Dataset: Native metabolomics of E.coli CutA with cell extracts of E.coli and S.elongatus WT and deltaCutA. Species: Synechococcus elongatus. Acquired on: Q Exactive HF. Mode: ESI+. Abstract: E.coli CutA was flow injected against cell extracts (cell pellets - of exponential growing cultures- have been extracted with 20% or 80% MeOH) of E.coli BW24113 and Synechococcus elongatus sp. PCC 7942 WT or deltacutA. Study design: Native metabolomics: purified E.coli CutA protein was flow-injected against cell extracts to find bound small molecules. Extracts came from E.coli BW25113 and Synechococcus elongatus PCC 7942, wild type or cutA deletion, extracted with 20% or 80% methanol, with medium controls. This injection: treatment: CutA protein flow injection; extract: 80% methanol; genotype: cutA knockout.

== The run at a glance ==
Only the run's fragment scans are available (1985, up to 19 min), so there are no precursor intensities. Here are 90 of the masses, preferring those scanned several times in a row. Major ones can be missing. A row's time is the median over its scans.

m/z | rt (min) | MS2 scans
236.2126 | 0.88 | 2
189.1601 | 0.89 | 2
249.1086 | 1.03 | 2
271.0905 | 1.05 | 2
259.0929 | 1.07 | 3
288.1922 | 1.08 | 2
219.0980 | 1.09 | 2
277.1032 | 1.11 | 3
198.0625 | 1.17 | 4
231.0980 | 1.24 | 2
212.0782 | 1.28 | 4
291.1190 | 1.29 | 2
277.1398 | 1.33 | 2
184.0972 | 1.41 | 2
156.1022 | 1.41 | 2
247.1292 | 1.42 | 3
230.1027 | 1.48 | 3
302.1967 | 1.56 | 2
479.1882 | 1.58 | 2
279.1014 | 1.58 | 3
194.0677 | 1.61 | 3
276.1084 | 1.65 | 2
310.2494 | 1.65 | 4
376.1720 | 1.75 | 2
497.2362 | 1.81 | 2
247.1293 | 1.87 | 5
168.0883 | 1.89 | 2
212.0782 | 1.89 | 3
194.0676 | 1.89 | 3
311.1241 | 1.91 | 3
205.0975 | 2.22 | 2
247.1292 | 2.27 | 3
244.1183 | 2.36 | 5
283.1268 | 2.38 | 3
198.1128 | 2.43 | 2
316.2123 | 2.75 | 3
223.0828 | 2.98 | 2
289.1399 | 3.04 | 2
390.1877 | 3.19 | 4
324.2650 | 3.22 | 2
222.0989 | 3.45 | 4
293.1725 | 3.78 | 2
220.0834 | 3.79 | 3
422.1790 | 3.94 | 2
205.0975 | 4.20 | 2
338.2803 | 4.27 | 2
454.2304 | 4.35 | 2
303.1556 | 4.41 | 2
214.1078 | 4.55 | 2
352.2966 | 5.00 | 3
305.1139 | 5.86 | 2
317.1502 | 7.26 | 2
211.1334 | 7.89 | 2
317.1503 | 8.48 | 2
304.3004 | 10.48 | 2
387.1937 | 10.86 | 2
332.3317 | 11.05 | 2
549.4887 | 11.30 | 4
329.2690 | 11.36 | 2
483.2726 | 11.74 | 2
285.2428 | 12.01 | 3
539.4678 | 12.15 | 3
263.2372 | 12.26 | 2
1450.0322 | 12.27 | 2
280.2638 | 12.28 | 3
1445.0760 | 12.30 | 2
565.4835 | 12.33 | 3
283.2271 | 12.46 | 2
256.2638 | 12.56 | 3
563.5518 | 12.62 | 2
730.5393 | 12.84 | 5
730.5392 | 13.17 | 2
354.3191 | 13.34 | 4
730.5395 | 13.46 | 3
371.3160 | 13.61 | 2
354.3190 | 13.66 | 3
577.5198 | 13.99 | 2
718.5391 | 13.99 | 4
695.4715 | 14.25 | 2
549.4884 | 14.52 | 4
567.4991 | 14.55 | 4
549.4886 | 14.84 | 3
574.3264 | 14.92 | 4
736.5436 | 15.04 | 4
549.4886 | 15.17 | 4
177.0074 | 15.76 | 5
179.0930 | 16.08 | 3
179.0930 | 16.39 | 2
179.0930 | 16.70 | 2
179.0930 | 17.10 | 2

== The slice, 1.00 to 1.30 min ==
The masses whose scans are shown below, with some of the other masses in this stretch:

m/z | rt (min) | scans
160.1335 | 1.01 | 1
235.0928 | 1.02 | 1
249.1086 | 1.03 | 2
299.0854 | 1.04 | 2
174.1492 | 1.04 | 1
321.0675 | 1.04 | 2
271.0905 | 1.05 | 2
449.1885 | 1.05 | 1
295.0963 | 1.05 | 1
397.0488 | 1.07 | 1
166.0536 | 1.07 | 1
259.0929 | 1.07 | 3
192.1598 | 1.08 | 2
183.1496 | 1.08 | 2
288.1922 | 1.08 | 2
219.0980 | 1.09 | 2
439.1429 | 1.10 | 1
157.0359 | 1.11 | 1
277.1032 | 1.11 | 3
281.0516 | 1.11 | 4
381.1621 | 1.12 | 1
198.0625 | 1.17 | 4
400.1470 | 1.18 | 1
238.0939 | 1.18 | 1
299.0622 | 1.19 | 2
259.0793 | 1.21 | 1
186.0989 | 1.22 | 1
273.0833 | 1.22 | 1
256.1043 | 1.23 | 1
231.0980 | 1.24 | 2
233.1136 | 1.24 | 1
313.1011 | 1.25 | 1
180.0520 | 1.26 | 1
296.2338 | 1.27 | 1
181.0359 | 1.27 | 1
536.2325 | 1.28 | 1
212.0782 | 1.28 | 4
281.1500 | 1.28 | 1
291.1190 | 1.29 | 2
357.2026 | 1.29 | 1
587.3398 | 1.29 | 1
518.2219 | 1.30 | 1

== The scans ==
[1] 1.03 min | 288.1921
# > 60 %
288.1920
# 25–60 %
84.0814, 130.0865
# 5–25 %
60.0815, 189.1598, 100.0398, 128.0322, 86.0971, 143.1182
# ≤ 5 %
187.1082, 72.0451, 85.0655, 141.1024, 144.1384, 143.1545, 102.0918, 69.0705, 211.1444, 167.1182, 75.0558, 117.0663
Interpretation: Ion formula probably C13H26N3O4+. (p = 0.60).
Candidates for C13H26N3O4 [M]+, with the chance of each: 17% CC(=O)NCC(=O)NC(CCCC[N+](C)(C)C)C(=O)O (in silico); 83% something else
Assigned peaks: 60.0815 = C3H10N+; 69.0705 = C5H9+; 72.0451 = C3H6NO+; 84.0814 = C5H10N+; 85.0655 = C5H9O+; 86.0971 = C5H12N+; 100.0398 = C4H6NO2+ (loss of C9H20N2O2); 102.0918 = C5H12NO+ (loss of C8H14N2O3); 130.0865 = C6H12NO2+ (loss of C7H14N2O2); 141.1024 = C7H13N2O+ (loss of C6H13NO3); 143.1182 = C7H15N2O+ (loss of C6H11NO3); 143.1545 = C8H19N2+ (loss of C5H7NO4); 144.1384 = C8H18NO+ (loss of C5H8N2O3); 187.1082 = C8H15N2O3+ (loss of C5H11NO); 189.1598 = C9H21N2O2+ (loss of C4H5NO2); 211.1444 = C11H19N2O2+ (loss of C2H7NO2); 288.1920 = C13H26N3O4+ (precursor)

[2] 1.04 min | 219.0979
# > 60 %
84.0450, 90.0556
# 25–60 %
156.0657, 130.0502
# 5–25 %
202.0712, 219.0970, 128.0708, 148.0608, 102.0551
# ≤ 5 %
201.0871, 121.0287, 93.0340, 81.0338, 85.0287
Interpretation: [M+H]+ of C8H14N2O5. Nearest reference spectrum Gamma-Glutamylalanine, CC(NC(=O)CCC(N)C(=O)O)C(=O)O; the fit is partial, so an isomer is as likely. Class: Carboxylic acids and derivatives.
Assigned peaks: 84.0450 = C4H6NO+ (loss of C4H9NO4); 90.0556 = C3H8NO2+ (loss of C5H7NO3); 102.0551 = C4H8NO2+ (loss of C4H7NO3); 128.0708 = C6H10NO2+ (loss of C2H5NO3); 130.0502 = C5H8NO3+ (loss of C3H7NO2); 156.0657 = C7H10NO3+ (loss of CH5NO2); 201.0871 = C8H13N2O4+ (loss of H2O); 202.0712 = C8H12NO5+ (loss of NH3); 219.0970 = C8H15N2O5+ (precursor)

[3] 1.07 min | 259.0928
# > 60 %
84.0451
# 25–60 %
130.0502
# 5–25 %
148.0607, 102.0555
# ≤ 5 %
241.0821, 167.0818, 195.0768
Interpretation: Tentatively Glu-glu, NC(CCC(=O)O)C(=O)NC(CCC(=O)O)C(=O)O or a related isomer (C10H16N2O7, [M+H-H2O]+). (p = 0.54). Likely class: Carboxylic acids and derivatives.
Assigned peaks: 84.0451 = C4H6NO+ (loss of C6H9NO5); 102.0555 = C4H8NO2+ (loss of C6H7NO4); 130.0502 = C5H8NO3+ (loss of C5H7NO3); 148.0607 = C5H10NO4+ (loss of C5H5NO2); 241.0821 = C10H13N2O5+ (loss of H2O)

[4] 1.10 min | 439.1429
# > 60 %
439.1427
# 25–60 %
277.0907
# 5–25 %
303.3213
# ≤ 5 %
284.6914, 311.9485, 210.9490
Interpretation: Ion C15H28NaO13+, likely [M+Na]+ of C15H28O13; structure open. (p = 0.74).
Candidates for C15H28O13 [M+Na]+, with the chance of each: 6% OCC(O)COC1OC(CO)C(OC2OC(CO)C(O)C(O)C2O)C(O)C1O; 4% OCC(O)COC1OC(C(O)CO)C(O)C1OC1OC(CO)C(O)C(O)C1O; 90% something else
Assigned peaks: 277.0907 = C9H18NaO8+ (loss of C6H10O5); 439.1427 = C15H28NaO13+ (precursor)

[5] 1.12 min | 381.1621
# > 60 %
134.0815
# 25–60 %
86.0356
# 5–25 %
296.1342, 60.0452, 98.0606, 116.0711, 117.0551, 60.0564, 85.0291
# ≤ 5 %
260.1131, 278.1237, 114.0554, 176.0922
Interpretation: Ion formula probably C13H25N4O9+. (p = 0.70).
Assigned peaks: 60.0452 = C2H6NO+; 85.0291 = C4H5O2+; 98.0606 = C5H8NO+; 116.0711 = C5H10NO2+; 117.0551 = C5H9O3+; 134.0815 = C5H12NO3+; 260.1131 = C11H18NO6+ (loss of C2H7N3O3); 296.1342 = C11H22NO8+ (loss of C2H3N3O)

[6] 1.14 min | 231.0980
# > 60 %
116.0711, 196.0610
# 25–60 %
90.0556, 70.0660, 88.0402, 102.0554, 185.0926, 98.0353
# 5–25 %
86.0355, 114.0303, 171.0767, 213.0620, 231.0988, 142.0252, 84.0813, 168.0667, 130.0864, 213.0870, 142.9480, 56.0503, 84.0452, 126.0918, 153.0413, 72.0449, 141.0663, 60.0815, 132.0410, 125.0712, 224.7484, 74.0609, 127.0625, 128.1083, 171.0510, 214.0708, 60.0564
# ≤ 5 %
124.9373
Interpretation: [M+H]+ of C9H14N2O5; probably Aspartyl-proline, NC(CC(=O)O)C(=O)N1CCCC1C(=O)O or a near isomer. (p = 0.79). Likely class: Carboxylic acids and derivatives.
Assigned peaks: 56.0503 = C3H6N+ (loss of C6H9NO5); 60.0815 = C3H10N+ (loss of C6H5NO5); 70.0660 = C4H8N+ (loss of C5H7NO5); 72.0449 = C3H6NO+ (loss of C6H9NO4); 74.0609 = C3H8NO+ (loss of C6H7NO4); 84.0452 = C4H6NO+ (loss of C5H9NO4); 84.0813 = C5H10N+ (loss of C4H5NO5); 88.0402 = C3H6NO2+ (loss of C6H9NO3); 90.0556 = C3H8NO2+ (loss of C6H7NO3); 102.0554 = C4H8NO2+ (loss of C5H7NO3); 116.0711 = C5H10NO2+ (loss of C4H5NO3); 125.0712 = C6H9N2O+ (loss of C3H6O4); 126.0918 = C7H12NO+ (loss of C2H3NO4); 128.1083 = C7H14NO+ (loss of C2HNO4); 130.0864 = C6H12NO2+ (loss of C3H3NO3); 141.0663 = C6H9N2O2+ (loss of C3H6O3); 168.0667 = C8H10NO3+ (loss of CH5NO2); 171.0767 = C7H11N2O3+ (loss of C2H4O2); 185.0926 = C8H13N2O3+ (loss of CH2O2); 196.0610 = C9H10NO4+ (loss of H2O + NH3); 213.0870 = C9H13N2O4+ (loss of H2O); 214.0708 = C9H12NO5+ (loss of NH3); 231.0988 = C9H15N2O5+ (precursor)

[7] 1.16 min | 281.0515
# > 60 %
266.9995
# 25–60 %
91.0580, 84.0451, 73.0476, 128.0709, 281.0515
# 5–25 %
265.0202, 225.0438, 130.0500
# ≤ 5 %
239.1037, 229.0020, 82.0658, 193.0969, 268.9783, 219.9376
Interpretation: Likely siloxane background ion. (p = 0.95)

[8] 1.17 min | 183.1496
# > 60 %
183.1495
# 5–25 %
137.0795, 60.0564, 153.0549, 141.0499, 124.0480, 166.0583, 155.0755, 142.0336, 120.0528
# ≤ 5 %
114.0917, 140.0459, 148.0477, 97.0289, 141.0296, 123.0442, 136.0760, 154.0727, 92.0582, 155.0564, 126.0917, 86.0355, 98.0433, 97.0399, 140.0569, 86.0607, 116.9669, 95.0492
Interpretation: The ion is C10H19N2O+. A better scan would help confirm this.

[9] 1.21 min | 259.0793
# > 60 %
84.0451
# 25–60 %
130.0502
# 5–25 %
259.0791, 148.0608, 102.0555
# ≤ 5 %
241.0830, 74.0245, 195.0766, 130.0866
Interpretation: The ion is C9H16NaO7+. This ion alone may not settle the call. Much of the strong signal is not assigned to this ion.

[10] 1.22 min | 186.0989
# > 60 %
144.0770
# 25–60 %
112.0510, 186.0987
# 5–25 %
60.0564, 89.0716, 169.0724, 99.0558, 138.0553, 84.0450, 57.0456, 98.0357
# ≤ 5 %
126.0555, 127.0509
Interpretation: Ion C6H12N5O2+, likely [M+H]+ of C6H11N5O2; structure open. (p = 0.89).
Assigned peaks: 57.0456 = C2H5N2+ (loss of C4H7N3O2); 84.0450 = C4H6NO+ (loss of C2H6N4O); 89.0716 = C3H9N2O+ (loss of C3H3N3O); 98.0357 = C3H4N3O+ (loss of C3H8N2O); 99.0558 = C4H7N2O+ (loss of C2H5N3O); 112.0510 = C4H6N3O+ (loss of C2H6N2O); 144.0770 = C5H10N3O2+ (loss of CH2N2); 169.0724 = C6H9N4O2+ (loss of NH3); 186.0987 = C6H12N5O2+ (precursor)

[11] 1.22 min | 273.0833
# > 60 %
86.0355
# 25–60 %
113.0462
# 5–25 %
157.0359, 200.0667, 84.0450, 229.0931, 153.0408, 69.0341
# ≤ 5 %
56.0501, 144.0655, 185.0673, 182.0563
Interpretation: Ion C9H13N4O6+, likely [M+H]+ of C9H12N4O6; structure open. (p = 0.99).
Assigned peaks: 56.0501 = C3H6N+; 69.0341 = C4H5O+; 84.0450 = C4H6NO+ (loss of C5H7N3O5); 144.0655 = C6H10NO3+ (loss of C3H3N3O3); 157.0359 = C4H5N4O3+ (loss of C5H8O3); 200.0667 = C7H10N3O4+ (loss of C2H3NO2); 229.0931 = C8H13N4O4+ (loss of CO2)

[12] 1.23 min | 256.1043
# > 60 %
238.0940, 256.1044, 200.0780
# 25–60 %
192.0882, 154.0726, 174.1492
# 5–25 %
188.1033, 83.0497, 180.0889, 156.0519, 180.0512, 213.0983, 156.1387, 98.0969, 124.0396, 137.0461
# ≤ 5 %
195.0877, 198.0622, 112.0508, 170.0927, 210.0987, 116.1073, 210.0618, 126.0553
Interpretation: Ion C9H14N5O4+, likely [M+H]+ of C9H13N5O4; structure open. (p = 0.77).
Assigned peaks: 83.0497 = C5H7O+ (loss of C4H7N5O3); 98.0969 = C6H12N+ (loss of C3H2N4O4); 112.0508 = C4H6N3O+ (loss of C5H8N2O3); 124.0396 = C6H6NO2+ (loss of C3H8N4O2); 137.0461 = C5H5N4O+ (loss of C4H9NO3); 154.0726 = C5H8N5O+ (loss of C4H6O3); 180.0889 = C7H10N5O+ (loss of C2H4O3); 188.1033 = C7H14N3O3+ (loss of C2N2O); 192.0882 = C8H10N5O+ (loss of CH2O2 + H2O); 195.0877 = C8H11N4O2+ (loss of CH3NO2); 198.0622 = C6H8N5O3+ (loss of C3H6O); 200.0780 = C6H10N5O3+ (loss of C3H4O); 213.0983 = C8H13N4O3+ (loss of HNCO); 238.0940 = C9H12N5O3+ (loss of H2O); 256.1044 = C9H14N5O4+ (precursor)

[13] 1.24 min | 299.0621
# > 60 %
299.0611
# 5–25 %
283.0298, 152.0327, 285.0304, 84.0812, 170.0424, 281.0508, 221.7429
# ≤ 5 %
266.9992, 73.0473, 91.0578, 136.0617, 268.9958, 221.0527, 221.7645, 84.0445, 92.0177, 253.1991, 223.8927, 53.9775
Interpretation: Likely metal adduct ion. (p = 0.52)

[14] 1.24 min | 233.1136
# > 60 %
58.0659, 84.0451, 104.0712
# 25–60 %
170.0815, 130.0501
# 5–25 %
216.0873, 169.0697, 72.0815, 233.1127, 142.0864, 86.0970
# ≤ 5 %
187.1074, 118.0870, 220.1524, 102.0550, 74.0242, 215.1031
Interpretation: Likely gamma-Glutamyl-2-aminobutyric acid, CCC(NC(=O)CCC(N)C(=O)O)C(=O)O (C9H16N2O5, [M+H]+). (p = 0.82). Likely class: Carboxylic acids and derivatives.
Candidates for C9H16N2O5 [M+H]+, with the chance of each: 82% gamma-Glutamyl-2-aminobutyric acid, CCC(NC(=O)CCC(N)C(=O)O)C(=O)O; 18% something else
Assigned peaks: 58.0659 = C3H8N+ (loss of C6H9NO5); 72.0815 = C4H10N+ (loss of C5H7NO5); 84.0451 = C4H6NO+ (loss of C5H11NO4); 86.0970 = C5H12N+ (loss of C4H5NO5); 104.0712 = C4H10NO2+ (loss of C5H7NO3); 118.0870 = C5H12NO2+ (loss of C4H5NO3); 130.0501 = C5H8NO3+ (loss of C4H9NO2); 142.0864 = C7H12NO2+ (loss of C2H5NO3); 170.0815 = C8H12NO3+ (loss of CH5NO2); 187.1074 = C8H15N2O3+ (loss of CH2O2); 216.0873 = C9H14NO5+ (loss of NH3); 233.1127 = C9H17N2O5+ (precursor)

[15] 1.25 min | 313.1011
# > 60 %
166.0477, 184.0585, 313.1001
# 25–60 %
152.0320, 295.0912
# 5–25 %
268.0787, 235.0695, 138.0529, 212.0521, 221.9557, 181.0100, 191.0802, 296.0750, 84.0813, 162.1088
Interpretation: Ion C11H18N2NaO7+, likely [M+Na]+ of C11H18N2O7; structure open. (p = 0.98). Likely class: Carboxylic acids and derivatives.
Assigned peaks: 84.0813 = C5H10N+; 138.0529 = C5H9NNaO2+ (loss of C6H9NO5); 152.0320 = C5H7NNaO3+ (loss of C6H11NO4); 166.0477 = C6H9NNaO3+ (loss of C5H9NO4); 181.0100 = C3H5N2O7+ (loss of C8H13Na); 184.0585 = C6H11NNaO4+ (loss of C5H7NO3); 191.0802 = C8H12N2NaO2+ (loss of C3H6O5); 235.0695 = C9H12N2NaO4+ (loss of C2H6O3); 295.0912 = C11H16N2NaO6+ (loss of H2O); 296.0750 = C11H15NNaO7+ (loss of NH3); 313.1001 = C11H18N2NaO7+ (precursor)

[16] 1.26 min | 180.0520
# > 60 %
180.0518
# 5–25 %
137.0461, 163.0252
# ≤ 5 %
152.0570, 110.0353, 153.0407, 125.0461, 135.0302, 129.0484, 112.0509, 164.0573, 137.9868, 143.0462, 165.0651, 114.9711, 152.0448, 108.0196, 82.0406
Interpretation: The ion is C6H6N5O2+. (p = 1.00). Likely class: Pteridines and derivatives.
Assigned peaks: 82.0406 = C3H4N3+ (loss of C3H2N2O2); 108.0196 = C4H2N3O+ (loss of C2H4N2O); 110.0353 = C4H4N3O+ (loss of C2H2N2O); 112.0509 = C4H6N3O+ (loss of C2N2O); 125.0461 = C4H5N4O+ (loss of C2HNO); 135.0302 = C5H3N4O+ (loss of CH3NO); 137.0461 = C5H5N4O+ (loss of HNCO); 152.0570 = C5H6N5O+ (loss of CO); 153.0407 = C5H5N4O2+ (loss of HCN); 180.0518 = C6H6N5O2+ (precursor)

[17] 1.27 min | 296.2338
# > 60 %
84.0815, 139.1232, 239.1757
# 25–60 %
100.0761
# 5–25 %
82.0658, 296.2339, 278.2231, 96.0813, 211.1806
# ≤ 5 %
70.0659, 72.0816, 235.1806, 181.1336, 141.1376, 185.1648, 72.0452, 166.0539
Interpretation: Ion C16H30N3O2+; neutral C16H29N3O2, RDBE 4; structure open.
Assigned peaks: 70.0659 = C4H8N+; 72.0816 = C4H10N+; 82.0658 = C5H8N+; 84.0815 = C5H10N+; 96.0813 = C6H10N+; 100.0761 = C5H10NO+ (loss of C11H20N2O); 139.1232 = C8H15N2+ (loss of C8H15NO2); 181.1336 = C10H17N2O+ (loss of C6H13NO); 211.1806 = C12H23N2O+ (loss of C4H7NO); 235.1806 = C14H23N2O+ (loss of C2H7NO); 239.1757 = C13H23N2O2+ (loss of C3H7N); 278.2231 = C16H28N3O+ (loss of H2O); 296.2339 = C16H30N3O2+ (precursor)

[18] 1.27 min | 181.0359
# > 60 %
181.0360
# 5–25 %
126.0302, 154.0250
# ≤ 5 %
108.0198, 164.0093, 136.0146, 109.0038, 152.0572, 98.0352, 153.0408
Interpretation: Ion C6H5N4O3+, likely [M+H]+ of C6H4N4O3; structure open. (p = 0.98).
Candidates for C6H4N4O3 [M+H]+, with the chance of each: 11% 6,7-dihydroxy-3H-pteridin-4-one, O=c1[nH]cnc2nc(O)c(O)nc12; 7% Violapterin, Oc1cnc2c(O)nc(O)nc2n1; 6% 2-amino-3H-pyrrolo[3,4-d]pyrimidine-4,5,7-trione, Nc1nc2c(c(=O)[nH]1)C(=O)NC2=O; 5% O=c1cnc2[nH]c(=O)[nH]c(=O)c2[nH]1; 3% 4-amino-1H-pyrrolo[3,4-d]pyrimidine-2,5,7-trione, Nc1nc(=O)[nH]c2c1C(=O)NC2=O; 68% something else
Assigned peaks: 98.0352 = C3H4N3O+ (loss of C3HNO2); 108.0198 = C4H2N3O+ (loss of C2H3NO2); 109.0038 = C4HN2O2+ (loss of C2H4N2O); 126.0302 = C4H4N3O2+ (loss of C2HNO); 154.0250 = C5H4N3O3+ (loss of HCN); 181.0360 = C6H5N4O3+ (precursor)

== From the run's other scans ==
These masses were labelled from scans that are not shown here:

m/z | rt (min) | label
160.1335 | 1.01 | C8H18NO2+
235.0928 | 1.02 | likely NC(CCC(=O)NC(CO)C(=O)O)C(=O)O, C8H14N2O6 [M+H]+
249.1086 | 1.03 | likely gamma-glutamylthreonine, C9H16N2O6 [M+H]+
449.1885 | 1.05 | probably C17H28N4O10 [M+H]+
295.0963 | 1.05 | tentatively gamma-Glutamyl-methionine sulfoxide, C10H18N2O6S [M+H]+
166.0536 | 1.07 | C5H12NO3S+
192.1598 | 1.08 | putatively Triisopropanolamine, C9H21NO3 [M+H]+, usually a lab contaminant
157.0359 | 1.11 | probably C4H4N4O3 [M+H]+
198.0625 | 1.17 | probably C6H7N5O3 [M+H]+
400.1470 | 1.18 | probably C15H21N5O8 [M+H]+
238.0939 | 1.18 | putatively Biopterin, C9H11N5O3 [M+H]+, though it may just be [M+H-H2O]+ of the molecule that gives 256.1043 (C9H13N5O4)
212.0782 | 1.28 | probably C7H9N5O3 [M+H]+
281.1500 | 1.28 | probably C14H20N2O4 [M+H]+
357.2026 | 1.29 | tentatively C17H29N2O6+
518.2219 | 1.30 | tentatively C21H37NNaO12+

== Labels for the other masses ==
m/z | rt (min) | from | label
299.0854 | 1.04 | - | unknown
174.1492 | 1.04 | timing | probably [M+H-H2O]+ of the molecule that gives 192.1598 (putatively Triisopropanolamine), usually a lab contaminant
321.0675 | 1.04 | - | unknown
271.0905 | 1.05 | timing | probably [M+Na]+ of the molecule that gives 249.1086 (likely gamma-glutamylthreonine)
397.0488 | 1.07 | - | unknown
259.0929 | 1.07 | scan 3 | tentatively Glu-glu or an isomer, C10H16N2O7 [M+H-H2O]+
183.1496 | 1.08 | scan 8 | probably C10H19N2O+
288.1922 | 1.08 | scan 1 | tentatively C13H26N3O4+
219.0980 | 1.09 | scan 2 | tentatively Gamma-Glutamylalanine or an isomer, C8H14N2O5 [M+H]+
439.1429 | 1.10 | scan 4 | probably C15H28O13 [M+Na]+
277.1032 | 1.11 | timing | probably [M+H]+ of the molecule that gives 259.0929 (tentatively Glu-glu or an isomer)
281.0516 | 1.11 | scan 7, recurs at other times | probably a siloxane background ion (perhaps background, or a peak's tail)
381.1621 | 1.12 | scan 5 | tentatively C13H25N4O9+
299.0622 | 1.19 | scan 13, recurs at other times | probably a metal adduct ion (perhaps background, or a peak's tail)
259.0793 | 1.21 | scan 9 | probably C9H16NaO7+ (the spectrum may be mixed)
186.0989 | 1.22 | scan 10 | probably C6H11N5O2 [M+H]+
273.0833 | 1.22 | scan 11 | probably C9H12N4O6 [M+H]+
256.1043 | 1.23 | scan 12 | probably C9H13N5O4 [M+H]+
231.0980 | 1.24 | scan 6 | likely Aspartyl-proline or an isomer, C9H14N2O5 [M+H]+
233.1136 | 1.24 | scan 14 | likely gamma-Glutamyl-2-aminobutyric acid, C9H16N2O5 [M+H]+
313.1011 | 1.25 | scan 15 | probably C11H18N2O7 [M+Na]+
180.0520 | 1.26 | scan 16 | C6H6N5O2+
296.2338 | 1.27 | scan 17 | C16H30N3O2+
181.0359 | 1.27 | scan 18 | probably C6H4N4O3 [M+H]+
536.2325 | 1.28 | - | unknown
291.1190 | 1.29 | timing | probably [M+H]+ of the molecule that gives 313.1011 (C11H18N2O7)
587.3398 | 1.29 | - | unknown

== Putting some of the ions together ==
- At 1.03 min, 2 masses probably come from one molecule, likely gamma-glutamylthreonine (C9H16N2O6): 249.1086 [M+H]+ and 271.0905 [M+Na]+.
- At 1.07 min, 2 masses probably come from one molecule, tentatively Glu-glu or an isomer (C10H16N2O7): 259.0929 [M+H-H2O]+ and 277.1032 [M+H]+.
- At 1.08 min, 2 masses probably come from one molecule, putatively Triisopropanolamine (C9H21NO3), usually a lab contaminant: 192.1598 [M+H]+ and 174.1492 [M+H-H2O]+.
- At 1.25 min, 2 masses probably come from one molecule, C11H18N2O7: 313.1011 [M+Na]+ and 291.1190 [M+H]+.